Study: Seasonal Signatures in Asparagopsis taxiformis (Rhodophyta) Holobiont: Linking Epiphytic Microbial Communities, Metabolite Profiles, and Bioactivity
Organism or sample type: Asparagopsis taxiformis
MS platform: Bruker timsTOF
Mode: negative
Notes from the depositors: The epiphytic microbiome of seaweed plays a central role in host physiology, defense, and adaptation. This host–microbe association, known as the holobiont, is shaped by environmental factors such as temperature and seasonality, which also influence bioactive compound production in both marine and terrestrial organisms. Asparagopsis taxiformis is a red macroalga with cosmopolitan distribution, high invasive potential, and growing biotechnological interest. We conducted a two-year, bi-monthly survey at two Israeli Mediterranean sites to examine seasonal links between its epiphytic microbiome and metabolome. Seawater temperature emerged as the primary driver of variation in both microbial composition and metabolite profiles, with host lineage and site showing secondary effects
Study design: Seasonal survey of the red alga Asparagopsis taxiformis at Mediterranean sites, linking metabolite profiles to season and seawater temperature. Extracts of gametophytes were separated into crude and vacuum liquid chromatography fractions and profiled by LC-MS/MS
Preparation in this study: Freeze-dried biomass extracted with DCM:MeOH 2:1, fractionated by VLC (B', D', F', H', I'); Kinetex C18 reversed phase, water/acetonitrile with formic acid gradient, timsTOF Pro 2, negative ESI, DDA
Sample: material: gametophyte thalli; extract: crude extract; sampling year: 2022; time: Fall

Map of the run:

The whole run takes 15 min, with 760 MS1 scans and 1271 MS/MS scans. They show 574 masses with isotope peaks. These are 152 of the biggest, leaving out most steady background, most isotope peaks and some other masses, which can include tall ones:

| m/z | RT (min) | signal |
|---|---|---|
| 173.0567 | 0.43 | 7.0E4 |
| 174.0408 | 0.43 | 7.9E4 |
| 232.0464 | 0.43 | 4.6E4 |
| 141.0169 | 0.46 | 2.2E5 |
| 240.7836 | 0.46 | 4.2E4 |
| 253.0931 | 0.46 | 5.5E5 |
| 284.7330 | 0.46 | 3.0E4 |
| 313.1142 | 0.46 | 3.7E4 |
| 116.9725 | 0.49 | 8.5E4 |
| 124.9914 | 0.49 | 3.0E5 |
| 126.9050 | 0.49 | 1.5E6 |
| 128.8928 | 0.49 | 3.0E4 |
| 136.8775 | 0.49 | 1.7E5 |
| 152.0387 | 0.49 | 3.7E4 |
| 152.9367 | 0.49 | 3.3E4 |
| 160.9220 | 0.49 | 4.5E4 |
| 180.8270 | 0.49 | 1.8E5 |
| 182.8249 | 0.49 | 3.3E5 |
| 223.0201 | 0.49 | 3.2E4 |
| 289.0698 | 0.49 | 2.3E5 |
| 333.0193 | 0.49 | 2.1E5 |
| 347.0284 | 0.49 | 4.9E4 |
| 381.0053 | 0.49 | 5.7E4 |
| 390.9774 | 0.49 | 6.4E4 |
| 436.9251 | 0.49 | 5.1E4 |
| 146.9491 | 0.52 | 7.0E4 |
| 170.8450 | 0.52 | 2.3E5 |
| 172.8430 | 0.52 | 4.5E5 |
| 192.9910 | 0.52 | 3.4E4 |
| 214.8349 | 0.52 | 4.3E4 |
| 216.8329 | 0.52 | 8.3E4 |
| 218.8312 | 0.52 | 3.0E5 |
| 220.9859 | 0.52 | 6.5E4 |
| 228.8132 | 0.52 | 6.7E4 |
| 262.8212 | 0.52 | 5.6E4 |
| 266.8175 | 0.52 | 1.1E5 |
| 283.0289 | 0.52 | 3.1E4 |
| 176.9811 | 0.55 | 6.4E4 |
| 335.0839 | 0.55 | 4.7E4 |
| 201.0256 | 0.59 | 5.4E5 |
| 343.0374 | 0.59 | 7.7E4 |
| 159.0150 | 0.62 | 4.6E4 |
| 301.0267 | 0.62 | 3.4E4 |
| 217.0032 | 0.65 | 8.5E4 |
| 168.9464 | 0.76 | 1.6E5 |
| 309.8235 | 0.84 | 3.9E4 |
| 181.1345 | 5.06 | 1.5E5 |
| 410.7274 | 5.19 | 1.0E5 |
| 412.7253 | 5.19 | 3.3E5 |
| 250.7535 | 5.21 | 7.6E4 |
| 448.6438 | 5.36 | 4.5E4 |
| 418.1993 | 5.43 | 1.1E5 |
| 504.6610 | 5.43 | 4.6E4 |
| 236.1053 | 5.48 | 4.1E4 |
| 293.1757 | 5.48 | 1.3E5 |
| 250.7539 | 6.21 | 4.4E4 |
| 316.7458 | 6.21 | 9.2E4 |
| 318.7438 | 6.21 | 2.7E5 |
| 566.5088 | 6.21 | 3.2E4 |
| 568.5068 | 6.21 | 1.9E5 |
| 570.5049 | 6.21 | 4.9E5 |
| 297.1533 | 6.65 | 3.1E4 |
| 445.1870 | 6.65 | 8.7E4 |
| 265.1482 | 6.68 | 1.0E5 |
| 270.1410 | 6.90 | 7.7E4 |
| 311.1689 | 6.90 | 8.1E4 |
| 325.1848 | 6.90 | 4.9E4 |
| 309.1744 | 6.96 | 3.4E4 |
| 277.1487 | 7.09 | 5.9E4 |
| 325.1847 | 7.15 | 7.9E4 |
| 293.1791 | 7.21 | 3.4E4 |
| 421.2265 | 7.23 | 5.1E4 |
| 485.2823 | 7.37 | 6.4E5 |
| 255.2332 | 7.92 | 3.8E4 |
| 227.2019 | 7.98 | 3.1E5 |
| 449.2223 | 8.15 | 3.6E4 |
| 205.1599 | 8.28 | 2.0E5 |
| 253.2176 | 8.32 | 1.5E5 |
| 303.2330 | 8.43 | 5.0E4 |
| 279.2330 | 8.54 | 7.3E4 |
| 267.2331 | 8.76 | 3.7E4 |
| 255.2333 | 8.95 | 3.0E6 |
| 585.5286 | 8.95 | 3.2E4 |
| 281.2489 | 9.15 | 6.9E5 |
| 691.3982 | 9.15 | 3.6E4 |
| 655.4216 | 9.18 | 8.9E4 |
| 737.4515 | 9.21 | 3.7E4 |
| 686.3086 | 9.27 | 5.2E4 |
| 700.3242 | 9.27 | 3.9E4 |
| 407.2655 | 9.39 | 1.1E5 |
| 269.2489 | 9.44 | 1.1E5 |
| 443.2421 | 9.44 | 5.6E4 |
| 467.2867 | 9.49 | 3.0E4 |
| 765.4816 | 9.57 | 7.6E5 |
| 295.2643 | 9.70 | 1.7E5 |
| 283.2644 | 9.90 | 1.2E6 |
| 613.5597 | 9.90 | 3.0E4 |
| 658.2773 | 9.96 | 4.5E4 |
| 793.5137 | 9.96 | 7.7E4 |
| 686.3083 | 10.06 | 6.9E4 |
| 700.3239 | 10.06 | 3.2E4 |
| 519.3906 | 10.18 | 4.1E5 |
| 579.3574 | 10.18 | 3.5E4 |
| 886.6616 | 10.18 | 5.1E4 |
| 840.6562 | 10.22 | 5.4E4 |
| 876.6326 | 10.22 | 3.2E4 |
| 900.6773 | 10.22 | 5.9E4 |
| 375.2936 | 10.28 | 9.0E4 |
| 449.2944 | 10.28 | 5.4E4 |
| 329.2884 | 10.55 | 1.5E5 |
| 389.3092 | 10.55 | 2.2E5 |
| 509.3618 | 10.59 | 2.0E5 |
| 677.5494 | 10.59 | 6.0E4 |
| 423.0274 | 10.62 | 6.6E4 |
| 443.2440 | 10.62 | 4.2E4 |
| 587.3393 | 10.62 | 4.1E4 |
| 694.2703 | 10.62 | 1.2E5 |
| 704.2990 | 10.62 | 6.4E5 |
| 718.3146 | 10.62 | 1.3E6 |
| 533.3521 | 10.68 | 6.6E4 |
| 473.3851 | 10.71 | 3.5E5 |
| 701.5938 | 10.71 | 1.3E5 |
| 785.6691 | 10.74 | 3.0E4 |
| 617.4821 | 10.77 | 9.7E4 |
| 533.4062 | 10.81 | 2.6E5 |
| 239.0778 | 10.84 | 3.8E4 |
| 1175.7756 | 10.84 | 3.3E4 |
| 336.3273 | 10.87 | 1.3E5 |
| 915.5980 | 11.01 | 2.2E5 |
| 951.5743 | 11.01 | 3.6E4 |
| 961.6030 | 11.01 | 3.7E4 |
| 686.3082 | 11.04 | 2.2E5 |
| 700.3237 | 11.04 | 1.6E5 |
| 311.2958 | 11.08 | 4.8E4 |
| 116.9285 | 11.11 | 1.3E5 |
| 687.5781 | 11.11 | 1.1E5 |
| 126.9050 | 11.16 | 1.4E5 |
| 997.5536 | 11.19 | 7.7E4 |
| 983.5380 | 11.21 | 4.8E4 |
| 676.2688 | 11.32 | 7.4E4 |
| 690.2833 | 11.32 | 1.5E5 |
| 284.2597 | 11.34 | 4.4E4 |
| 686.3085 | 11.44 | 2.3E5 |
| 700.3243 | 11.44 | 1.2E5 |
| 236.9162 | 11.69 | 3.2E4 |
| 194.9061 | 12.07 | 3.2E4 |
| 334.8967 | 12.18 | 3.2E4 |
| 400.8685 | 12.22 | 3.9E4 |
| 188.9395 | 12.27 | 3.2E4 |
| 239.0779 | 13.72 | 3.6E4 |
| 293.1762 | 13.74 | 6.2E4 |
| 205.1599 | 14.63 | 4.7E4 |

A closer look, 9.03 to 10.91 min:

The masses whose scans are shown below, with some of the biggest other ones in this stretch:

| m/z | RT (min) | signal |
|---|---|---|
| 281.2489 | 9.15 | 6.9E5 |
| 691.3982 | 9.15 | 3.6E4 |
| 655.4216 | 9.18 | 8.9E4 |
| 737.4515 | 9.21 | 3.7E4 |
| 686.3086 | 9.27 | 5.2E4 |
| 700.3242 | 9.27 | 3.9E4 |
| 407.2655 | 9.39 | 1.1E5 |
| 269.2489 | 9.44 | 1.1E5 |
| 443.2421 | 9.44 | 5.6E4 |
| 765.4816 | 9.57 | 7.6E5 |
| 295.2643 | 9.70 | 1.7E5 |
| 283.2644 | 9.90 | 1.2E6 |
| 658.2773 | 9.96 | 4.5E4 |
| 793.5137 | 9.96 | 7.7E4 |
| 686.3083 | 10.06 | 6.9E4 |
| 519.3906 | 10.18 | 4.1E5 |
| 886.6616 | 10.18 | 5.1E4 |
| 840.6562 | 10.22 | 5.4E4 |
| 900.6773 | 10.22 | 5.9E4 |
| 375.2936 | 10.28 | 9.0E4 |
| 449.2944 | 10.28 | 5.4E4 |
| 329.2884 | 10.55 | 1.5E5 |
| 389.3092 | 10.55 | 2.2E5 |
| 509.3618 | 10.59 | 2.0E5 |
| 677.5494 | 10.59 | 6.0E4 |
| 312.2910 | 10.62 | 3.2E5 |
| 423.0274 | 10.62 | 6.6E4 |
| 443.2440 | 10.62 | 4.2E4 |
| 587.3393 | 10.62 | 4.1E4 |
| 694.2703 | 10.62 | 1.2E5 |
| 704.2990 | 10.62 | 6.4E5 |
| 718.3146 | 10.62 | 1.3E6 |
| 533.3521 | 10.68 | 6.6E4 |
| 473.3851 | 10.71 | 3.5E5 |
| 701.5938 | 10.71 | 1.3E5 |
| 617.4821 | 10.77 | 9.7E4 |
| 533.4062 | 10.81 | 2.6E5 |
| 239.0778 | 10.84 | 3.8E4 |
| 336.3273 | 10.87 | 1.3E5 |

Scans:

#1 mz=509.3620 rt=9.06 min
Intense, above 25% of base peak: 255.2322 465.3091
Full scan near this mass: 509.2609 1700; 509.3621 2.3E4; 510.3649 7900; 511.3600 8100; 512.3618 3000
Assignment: Ion formula probably C27H54ClO6-. Another ion of the same compound would help confirm this.
Annotated peaks:
  255.2322 C16H31O2-

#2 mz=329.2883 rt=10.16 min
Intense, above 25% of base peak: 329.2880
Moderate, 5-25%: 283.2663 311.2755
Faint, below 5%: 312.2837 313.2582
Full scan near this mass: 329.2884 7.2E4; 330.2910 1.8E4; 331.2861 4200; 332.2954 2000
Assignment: Ion formula probably C20H41OS-. This scan alone may not settle the call.

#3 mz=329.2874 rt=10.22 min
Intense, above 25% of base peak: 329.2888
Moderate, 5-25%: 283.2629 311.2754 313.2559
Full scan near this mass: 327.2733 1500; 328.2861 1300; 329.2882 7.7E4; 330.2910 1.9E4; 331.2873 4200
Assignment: Ion formula probably C20H41OS-. This scan alone may not settle the call.

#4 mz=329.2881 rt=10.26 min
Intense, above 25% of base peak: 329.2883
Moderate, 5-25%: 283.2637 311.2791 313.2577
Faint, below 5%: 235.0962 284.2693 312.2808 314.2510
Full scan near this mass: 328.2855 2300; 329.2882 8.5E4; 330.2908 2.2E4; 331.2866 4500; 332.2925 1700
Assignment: Ion formula probably C20H41OS-. This scan alone may not settle the call.
Annotated peaks:
  329.2883 C20H41OS- (precursor)
  313.2577 C19H37OS- loss of CH4
  311.2791 C20H39S- loss of H2O

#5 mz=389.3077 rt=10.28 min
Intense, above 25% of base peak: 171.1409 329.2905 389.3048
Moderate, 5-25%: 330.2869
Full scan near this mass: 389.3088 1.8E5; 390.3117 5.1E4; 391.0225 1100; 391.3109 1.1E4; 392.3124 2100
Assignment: Ion formula C25H41O3-; adduct and structure open. This scan alone may not settle the call.

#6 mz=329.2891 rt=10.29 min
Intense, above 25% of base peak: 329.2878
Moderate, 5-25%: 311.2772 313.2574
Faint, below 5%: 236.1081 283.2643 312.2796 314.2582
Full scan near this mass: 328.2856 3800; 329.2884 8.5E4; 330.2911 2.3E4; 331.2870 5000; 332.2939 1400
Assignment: Ion formula probably C20H41OS-. This scan alone may not settle the call.
Annotated peaks:
  329.2878 C20H41OS- (precursor)
  313.2574 C19H37OS- loss of CH4
  311.2772 C20H39S- loss of H2O

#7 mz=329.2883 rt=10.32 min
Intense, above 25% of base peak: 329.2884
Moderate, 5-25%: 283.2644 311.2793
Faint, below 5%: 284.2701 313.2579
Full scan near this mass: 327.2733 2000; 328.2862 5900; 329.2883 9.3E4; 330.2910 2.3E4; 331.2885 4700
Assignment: Ion formula probably C20H41OS-. This scan alone may not settle the call.

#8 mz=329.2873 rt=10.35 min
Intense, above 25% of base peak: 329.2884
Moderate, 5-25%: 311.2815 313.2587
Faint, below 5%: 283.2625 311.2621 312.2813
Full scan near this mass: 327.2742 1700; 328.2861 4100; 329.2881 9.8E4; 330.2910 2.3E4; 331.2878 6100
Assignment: Ion formula probably C20H41OS-. This scan alone may not settle the call.

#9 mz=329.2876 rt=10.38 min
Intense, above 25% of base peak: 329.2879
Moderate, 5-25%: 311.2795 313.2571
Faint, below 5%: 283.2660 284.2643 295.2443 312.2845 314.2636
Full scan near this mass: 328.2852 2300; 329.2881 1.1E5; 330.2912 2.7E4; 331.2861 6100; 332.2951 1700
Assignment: Ion formula probably C20H41OS-. This scan alone may not settle the call.

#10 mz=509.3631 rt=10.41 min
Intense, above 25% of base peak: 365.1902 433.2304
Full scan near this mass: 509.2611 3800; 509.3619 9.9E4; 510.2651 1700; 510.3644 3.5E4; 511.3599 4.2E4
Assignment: Ion formula probably C27H54ClO6-. Another ion of the same compound would help confirm this. Much of the strong signal is not assigned to this ion.

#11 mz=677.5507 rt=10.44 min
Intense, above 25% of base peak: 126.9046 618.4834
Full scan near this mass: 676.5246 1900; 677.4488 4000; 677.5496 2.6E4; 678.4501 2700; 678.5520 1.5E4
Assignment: Likely inorganic or metal-containing ion. This scan alone may not settle the call.

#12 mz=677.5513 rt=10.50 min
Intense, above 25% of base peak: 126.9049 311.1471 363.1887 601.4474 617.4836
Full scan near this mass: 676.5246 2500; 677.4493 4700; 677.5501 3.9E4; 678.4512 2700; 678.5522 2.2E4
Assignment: Likely inorganic or metal-containing ion. This scan alone may not settle the call.

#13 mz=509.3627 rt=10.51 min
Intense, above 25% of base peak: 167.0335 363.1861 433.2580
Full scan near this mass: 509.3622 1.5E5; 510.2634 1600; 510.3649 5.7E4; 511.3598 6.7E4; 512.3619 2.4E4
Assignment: Ion formula probably C33H49O4-. This scan alone may not settle the call. Much of the strong signal is not assigned to this ion.

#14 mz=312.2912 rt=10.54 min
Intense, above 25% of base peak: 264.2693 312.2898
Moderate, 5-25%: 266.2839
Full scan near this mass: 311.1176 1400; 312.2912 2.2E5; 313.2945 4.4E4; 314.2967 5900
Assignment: Ion formula C19H38NO2-; adduct and structure open.
Annotated peaks:
  312.2898 C19H38NO2- (precursor)
  264.2693 C18H34N- loss of CH4O2

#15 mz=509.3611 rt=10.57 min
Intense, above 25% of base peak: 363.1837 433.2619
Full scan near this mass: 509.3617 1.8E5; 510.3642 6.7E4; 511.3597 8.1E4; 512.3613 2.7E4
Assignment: Ion formula probably C27H54ClO6-. Another ion of the same compound would help confirm this. Much of the strong signal is not assigned to this ion.

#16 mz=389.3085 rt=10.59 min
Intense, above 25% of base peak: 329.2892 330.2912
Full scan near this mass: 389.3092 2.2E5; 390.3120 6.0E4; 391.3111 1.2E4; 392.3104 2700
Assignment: Ion formula C25H41O3-; adduct and structure open. This scan alone may not settle the call. Much of the strong signal is not assigned to this ion.

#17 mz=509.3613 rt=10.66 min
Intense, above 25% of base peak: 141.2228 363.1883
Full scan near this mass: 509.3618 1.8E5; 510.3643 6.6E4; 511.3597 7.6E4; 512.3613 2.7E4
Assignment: Ion formula probably C27H54ClO6-. Another ion of the same compound would help confirm this. Much of the strong signal is not assigned to this ion.

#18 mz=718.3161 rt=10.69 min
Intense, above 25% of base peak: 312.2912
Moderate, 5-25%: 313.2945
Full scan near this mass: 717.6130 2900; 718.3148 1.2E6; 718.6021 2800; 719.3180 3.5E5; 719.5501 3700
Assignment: Best formula C38H44F3N7O2S as [M-H]-; not identified further.

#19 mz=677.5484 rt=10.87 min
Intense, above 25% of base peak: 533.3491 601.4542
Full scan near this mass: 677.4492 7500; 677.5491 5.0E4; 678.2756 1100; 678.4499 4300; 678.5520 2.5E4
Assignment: Likely inorganic or metal-containing ion. This scan alone may not settle the call.

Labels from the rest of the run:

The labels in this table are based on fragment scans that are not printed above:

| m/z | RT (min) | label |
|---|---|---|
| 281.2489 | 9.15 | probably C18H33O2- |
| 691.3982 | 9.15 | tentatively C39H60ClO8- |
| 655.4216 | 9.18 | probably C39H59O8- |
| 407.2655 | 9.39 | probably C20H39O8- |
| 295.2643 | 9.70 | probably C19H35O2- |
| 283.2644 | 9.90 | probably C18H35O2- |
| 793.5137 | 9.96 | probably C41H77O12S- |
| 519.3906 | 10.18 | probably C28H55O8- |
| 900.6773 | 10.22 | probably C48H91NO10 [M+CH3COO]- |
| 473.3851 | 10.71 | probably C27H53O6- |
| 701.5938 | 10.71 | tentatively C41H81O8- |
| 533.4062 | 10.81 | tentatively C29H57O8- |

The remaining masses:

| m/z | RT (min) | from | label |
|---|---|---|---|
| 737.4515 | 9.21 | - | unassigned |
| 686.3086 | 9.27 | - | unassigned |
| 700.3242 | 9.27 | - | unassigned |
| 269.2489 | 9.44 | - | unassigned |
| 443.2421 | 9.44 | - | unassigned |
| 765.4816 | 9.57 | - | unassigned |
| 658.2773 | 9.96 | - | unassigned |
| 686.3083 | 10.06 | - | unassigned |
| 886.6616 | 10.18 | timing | probably [M+HCOO]- of the molecule that gives 900.6773 (C48H91NO10) |
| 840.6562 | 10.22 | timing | probably [M-H]- of the molecule that gives 900.6773 (C48H91NO10) |
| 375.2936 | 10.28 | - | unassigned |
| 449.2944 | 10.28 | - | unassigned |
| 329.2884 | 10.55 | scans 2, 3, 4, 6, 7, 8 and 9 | tentatively C20H41OS- |
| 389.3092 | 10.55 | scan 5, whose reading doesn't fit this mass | unassigned |
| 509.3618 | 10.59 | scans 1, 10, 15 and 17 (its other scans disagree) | tentatively C27H54ClO6- |
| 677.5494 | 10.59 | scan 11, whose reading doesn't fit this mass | unassigned |
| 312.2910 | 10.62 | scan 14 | C19H38NO2- |
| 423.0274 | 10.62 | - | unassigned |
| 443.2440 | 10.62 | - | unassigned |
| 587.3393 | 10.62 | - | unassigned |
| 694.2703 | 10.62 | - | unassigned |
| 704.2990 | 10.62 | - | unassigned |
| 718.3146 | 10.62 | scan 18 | probably C38H44F3N7O2S [M-H]- |
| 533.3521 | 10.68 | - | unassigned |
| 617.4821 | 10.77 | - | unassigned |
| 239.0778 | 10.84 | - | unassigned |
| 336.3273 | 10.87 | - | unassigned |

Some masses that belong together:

- At 10.22 min, 3 masses probably come from one molecule, C48H91NO10: 900.6773 [M+CH3COO]-, 840.6562 [M-H]- and 886.6616 [M+HCOO]-.